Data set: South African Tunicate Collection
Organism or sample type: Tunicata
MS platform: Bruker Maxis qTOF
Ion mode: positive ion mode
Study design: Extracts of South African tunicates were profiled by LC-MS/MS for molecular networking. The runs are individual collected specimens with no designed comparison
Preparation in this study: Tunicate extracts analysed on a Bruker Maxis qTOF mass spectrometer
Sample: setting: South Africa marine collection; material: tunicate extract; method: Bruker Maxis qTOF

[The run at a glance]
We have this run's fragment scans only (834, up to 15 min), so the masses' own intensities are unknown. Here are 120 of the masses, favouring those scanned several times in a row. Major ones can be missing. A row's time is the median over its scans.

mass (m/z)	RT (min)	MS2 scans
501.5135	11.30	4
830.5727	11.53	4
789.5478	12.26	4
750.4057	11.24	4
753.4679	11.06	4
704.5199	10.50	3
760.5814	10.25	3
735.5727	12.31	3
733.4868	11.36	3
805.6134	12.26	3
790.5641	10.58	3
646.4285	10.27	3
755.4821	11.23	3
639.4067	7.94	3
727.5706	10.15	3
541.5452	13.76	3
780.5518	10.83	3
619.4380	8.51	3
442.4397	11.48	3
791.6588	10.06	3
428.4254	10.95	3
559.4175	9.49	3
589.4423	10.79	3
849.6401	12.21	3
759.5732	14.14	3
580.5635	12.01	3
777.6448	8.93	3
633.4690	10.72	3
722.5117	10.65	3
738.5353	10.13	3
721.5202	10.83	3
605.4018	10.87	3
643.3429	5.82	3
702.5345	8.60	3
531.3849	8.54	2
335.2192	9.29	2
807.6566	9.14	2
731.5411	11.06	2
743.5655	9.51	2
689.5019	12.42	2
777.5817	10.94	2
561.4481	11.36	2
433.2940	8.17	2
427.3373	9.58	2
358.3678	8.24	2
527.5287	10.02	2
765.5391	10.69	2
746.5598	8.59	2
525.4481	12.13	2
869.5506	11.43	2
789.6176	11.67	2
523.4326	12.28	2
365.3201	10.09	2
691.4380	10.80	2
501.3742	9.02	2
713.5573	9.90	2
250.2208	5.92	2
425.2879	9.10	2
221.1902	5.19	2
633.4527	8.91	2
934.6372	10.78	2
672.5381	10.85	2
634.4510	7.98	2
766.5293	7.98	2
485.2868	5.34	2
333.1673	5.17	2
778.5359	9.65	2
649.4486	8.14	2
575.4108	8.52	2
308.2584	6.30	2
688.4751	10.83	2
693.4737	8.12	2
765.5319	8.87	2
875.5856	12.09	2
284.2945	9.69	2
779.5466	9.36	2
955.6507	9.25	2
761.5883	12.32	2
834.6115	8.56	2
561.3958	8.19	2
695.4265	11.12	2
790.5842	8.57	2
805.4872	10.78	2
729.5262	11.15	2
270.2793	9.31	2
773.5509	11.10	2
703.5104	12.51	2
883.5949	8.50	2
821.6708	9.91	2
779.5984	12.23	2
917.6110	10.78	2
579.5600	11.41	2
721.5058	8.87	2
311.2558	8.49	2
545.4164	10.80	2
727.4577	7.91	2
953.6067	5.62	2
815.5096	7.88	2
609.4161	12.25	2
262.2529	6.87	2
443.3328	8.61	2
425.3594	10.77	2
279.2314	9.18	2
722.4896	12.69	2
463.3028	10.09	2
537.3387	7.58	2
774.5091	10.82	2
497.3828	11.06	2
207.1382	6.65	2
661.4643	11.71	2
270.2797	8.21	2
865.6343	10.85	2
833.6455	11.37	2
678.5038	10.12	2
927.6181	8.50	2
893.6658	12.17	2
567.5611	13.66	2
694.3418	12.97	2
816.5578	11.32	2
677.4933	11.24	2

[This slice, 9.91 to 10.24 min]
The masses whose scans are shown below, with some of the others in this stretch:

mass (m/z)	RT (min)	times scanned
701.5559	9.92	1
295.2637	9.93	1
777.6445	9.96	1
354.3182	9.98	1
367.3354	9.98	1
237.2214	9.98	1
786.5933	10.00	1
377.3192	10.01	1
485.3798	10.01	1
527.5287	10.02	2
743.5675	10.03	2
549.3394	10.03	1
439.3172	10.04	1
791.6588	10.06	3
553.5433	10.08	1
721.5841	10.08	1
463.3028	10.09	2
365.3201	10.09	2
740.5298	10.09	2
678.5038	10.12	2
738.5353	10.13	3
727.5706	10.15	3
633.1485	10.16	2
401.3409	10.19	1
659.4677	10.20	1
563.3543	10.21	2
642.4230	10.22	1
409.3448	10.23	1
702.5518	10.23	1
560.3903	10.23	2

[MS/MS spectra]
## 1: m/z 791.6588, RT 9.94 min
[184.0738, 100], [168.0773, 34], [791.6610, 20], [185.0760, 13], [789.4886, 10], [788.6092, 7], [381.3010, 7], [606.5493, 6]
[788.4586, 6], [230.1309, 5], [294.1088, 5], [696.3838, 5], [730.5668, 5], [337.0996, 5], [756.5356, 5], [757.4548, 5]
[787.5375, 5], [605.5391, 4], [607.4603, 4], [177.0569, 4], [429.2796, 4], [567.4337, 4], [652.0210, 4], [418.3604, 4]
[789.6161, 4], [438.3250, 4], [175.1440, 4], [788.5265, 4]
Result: Ion formula probably C44H92N2O7P+. A better scan would help confirm this.
Assigned peaks:
- 791.6610 C44H92N2O7P+ (precursor)
- 294.1088 C11H21NO6P+
- 168.0773 C5H15NO3P+

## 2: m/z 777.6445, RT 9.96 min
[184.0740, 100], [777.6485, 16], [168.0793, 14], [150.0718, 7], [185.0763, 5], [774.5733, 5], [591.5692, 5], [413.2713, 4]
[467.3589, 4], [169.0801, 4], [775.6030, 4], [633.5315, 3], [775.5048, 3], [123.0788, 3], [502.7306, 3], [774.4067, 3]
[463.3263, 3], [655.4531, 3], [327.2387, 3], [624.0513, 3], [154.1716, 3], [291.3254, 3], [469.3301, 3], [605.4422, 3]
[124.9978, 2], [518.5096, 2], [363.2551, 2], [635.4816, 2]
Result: Ion formula probably C43H90N2O7P+. A better scan would help confirm this.
Assigned peaks:
- 777.6485 C43H90N2O7P+ (precursor)
- 591.5692 C39H75O3+
- 168.0793 C5H15NO3P+

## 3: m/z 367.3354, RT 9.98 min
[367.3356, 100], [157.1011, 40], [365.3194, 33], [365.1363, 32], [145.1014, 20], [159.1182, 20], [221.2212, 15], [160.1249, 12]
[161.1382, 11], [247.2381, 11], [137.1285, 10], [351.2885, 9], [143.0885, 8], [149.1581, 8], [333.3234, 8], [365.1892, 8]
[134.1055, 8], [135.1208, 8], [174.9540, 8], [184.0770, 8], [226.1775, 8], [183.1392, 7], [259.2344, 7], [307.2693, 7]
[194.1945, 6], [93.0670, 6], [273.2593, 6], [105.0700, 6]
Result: Low-mass fragments fit 159.1182 C12H15+, 145.1014 C11H13+, 105.0700 C8H9+. Formula: undetermined. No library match.

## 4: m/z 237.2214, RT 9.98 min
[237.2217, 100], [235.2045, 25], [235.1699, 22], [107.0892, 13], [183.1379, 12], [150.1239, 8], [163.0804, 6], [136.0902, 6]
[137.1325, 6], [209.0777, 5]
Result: C16H29O+; most likely C16H28O as [M+H]+. No structure assigned.

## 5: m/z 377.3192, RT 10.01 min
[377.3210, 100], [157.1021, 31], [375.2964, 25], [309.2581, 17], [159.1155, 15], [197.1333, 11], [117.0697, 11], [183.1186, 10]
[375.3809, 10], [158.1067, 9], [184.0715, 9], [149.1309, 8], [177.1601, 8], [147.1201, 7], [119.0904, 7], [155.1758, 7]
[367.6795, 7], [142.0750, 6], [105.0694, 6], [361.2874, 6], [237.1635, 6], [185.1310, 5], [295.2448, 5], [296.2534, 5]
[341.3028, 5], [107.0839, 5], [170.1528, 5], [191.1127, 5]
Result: Precursor loses C5H8 to 309.2581. Low-mass fragments fit 157.1021 C12H13+. Formula: undetermined. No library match.

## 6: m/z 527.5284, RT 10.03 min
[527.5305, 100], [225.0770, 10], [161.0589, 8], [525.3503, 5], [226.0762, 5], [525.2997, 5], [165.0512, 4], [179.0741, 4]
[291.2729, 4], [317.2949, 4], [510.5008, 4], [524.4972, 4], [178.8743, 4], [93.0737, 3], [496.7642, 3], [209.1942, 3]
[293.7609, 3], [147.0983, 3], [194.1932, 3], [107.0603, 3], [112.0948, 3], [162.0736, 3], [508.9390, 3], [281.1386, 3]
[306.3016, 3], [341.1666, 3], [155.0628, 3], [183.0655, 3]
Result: Precursor loses NH3 to 510.5008. Low-mass fragments fit 107.0603 C6H7N2+. Formula: undetermined. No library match.

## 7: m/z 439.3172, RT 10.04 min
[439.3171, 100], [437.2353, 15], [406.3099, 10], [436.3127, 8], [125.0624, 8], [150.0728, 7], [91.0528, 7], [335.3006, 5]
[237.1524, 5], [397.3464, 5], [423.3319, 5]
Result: Ion formula probably C24H43N2O5+.

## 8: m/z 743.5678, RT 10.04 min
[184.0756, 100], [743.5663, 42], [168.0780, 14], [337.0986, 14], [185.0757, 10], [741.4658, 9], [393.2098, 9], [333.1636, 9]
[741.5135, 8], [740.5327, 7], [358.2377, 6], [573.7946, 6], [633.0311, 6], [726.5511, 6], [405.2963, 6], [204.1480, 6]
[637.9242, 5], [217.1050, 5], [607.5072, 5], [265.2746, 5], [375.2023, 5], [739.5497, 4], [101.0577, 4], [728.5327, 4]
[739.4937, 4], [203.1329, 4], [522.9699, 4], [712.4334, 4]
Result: A weak lead: SM 36:3;O3, C41H79N2O7P, [M+H]+.
Assigned peaks:
- 743.5663 C41H80N2O7P+ (precursor)
- 168.0780 C5H15NO3P+

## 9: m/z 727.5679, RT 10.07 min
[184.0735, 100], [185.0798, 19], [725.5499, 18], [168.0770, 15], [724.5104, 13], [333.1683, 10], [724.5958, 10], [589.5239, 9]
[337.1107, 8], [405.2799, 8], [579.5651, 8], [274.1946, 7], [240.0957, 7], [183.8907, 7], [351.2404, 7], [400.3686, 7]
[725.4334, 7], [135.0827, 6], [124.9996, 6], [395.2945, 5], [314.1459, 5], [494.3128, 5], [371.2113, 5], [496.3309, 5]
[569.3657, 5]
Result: A weak lead: SM 36:3;O2, C41H79N2O6P, [M+H]+. A better scan would help confirm this.
Assigned peaks:
- 405.2799 C21H42O5P+
- 351.2404 C16H36N2O4P+

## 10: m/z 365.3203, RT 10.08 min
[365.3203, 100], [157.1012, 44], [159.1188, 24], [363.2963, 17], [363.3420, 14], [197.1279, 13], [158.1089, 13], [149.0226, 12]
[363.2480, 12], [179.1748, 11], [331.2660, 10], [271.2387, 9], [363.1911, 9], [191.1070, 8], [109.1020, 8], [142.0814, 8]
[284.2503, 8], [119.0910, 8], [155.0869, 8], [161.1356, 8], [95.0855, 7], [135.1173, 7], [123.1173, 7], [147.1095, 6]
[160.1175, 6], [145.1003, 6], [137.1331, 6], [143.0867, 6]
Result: Ion formula probably C27H41+. A better scan would help confirm this.

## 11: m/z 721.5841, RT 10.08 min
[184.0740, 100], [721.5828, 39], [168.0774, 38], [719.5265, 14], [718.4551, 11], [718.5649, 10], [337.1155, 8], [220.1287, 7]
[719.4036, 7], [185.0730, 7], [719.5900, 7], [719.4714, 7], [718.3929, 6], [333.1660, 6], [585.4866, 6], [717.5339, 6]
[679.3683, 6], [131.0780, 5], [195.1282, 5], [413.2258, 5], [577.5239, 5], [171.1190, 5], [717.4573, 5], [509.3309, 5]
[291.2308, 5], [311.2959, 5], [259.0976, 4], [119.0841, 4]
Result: Ion formula probably C39H82N2O7P+.
Assigned peaks:
- 721.5828 C39H82N2O7P+ (precursor)
- 311.2959 C20H39O2+
- 168.0774 C5H15NO3P+

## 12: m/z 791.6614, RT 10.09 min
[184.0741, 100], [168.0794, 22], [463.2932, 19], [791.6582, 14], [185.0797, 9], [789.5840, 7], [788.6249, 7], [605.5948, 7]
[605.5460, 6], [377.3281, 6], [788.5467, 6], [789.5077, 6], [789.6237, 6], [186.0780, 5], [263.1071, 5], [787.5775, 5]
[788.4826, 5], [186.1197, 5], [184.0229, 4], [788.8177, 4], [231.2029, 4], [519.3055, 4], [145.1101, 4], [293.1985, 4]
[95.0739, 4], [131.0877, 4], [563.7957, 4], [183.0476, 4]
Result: A weak lead: PC O-36:1, C44H88NO7P, [M+NH4]+.
Assigned peaks:
- 791.6582 C44H92N2O7P+ (precursor)
- 605.5948 C39H77N2O2+
- 168.0794 C5H15NO3P+

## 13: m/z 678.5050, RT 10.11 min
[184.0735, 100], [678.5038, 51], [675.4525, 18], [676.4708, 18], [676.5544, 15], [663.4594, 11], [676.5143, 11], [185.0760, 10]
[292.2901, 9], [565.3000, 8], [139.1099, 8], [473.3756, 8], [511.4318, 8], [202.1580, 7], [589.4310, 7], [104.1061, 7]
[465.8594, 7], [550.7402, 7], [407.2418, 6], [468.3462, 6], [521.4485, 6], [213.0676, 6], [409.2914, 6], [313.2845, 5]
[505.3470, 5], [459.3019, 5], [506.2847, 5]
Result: phosphatidylcholine; PC 28:0; C36H72NO8P; [M+H]+.
Assigned peaks:
- 678.5038 C36H73NO8P+ (precursor)
- 473.3756 C27H54O4P+
- 468.3462 C23H51NO6P+
- 213.0676 C10H14O3P+
- 202.1580 C14H20N+
- 104.1061 C5H14NO+

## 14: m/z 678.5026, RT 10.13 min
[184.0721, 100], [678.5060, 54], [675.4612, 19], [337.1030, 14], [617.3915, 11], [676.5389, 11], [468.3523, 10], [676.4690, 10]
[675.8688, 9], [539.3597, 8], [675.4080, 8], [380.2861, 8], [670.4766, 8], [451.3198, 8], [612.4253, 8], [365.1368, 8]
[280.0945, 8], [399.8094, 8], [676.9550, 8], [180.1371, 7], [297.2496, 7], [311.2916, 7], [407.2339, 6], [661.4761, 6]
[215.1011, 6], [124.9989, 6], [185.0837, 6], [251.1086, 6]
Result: PC 28:0, C36H72NO8P, [M+H]+; phosphatidylcholine by its class-specific fragments.
Assigned peaks:
- 678.5060 C36H73NO8P+ (precursor)
- 661.4761 C36H70O8P+
- 451.3198 C23H48O6P+
- 280.0945 C10H19NO6P+
- 251.1086 C17H15O2+
- 124.9989 C2H6O4P+

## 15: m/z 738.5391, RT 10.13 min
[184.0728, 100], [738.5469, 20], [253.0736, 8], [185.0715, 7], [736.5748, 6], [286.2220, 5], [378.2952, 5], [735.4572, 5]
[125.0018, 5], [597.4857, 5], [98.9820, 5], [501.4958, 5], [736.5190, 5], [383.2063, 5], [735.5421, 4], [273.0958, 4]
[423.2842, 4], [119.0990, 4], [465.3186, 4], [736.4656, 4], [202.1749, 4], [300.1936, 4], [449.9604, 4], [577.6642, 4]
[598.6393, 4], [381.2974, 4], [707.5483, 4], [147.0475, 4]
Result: Lipid: PC O-34:5 (C42H76NO7P, [M+H]+). Only the total of carbons and double bonds is known.
Assigned peaks:
- 738.5469 C42H77NO7P+ (precursor)
- 300.1936 C12H31NO5P+

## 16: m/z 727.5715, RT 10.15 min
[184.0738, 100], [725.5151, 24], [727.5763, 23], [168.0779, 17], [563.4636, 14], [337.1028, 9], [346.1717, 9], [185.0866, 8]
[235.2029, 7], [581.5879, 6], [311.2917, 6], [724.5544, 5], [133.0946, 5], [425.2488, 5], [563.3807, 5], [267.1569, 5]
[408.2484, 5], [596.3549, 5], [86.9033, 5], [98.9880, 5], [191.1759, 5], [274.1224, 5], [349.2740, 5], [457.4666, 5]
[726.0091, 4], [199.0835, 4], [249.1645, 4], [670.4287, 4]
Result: Level 3: SM 36:3;O2 | C41H79N2O6P | [M+H]+. Only the total of carbons and double bonds is known.
Assigned peaks:
- 727.5763 C41H80N2O6P+ (precursor)
- 408.2484 C19H39NO6P+
- 349.2740 C22H37O3+
- 249.1645 C19H21+
- 235.2029 C11H27N2O3+
- 199.0835 C5H16N2O4P+
- 191.1759 C9H23N2O2+
- 168.0779 C5H15NO3P+

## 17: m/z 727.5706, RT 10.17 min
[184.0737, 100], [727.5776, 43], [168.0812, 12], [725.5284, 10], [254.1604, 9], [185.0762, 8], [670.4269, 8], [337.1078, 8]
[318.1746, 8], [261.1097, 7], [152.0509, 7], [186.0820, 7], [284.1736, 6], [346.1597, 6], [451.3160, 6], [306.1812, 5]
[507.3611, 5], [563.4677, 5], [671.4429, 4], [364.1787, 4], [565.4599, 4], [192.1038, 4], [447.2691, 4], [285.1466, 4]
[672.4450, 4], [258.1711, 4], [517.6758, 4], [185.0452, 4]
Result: sphingomyelin; SM 36:3;O2; C41H79N2O6P; [M+H]+.
Assigned peaks:
- 727.5776 C41H80N2O6P+ (precursor)
- 306.1812 C14H29NO4P+
- 192.1038 C11H14NO2+
- 168.0812 C12H10N+
- 152.0509 C11H6N+

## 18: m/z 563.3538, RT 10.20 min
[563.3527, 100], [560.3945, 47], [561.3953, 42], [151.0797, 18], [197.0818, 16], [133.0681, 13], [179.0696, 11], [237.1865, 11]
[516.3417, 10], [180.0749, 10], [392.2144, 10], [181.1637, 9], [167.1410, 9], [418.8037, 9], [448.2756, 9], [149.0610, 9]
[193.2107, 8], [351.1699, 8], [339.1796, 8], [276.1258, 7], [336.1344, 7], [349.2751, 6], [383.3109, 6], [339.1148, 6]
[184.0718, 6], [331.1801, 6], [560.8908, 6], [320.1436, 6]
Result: Ion formula probably C30H52NaO8+. A better scan would help confirm this.

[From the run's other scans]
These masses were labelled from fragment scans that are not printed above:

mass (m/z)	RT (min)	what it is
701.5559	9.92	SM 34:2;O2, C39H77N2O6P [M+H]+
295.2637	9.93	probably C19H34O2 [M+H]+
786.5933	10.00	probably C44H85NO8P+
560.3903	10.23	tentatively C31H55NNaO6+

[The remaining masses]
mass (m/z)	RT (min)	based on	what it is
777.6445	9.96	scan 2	tentatively C43H90N2O7P+
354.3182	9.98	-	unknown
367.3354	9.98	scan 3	unknown
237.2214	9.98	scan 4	probably C16H28O [M+H]+
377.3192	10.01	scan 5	unknown
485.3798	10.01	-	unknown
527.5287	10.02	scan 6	unknown
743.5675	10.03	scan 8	tentatively SM 36:3;O3, C41H79N2O7P [M+H]+
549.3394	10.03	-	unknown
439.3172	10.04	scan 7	tentatively C24H43N2O5+
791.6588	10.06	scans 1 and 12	tentatively PC O-36:1, C44H88NO7P [M+NH4]+
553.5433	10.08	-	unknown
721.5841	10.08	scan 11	tentatively C39H82N2O7P+
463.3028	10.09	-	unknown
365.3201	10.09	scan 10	tentatively C27H41+
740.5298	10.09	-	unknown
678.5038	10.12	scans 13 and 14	PC 28:0, C36H72NO8P [M+H]+
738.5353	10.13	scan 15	PC O-34:5, C42H76NO7P [M+H]+
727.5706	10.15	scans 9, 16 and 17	SM 36:3;O2, C41H79N2O6P [M+H]+
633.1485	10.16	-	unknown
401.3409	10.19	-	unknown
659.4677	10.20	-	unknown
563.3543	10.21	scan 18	tentatively C30H52NaO8+
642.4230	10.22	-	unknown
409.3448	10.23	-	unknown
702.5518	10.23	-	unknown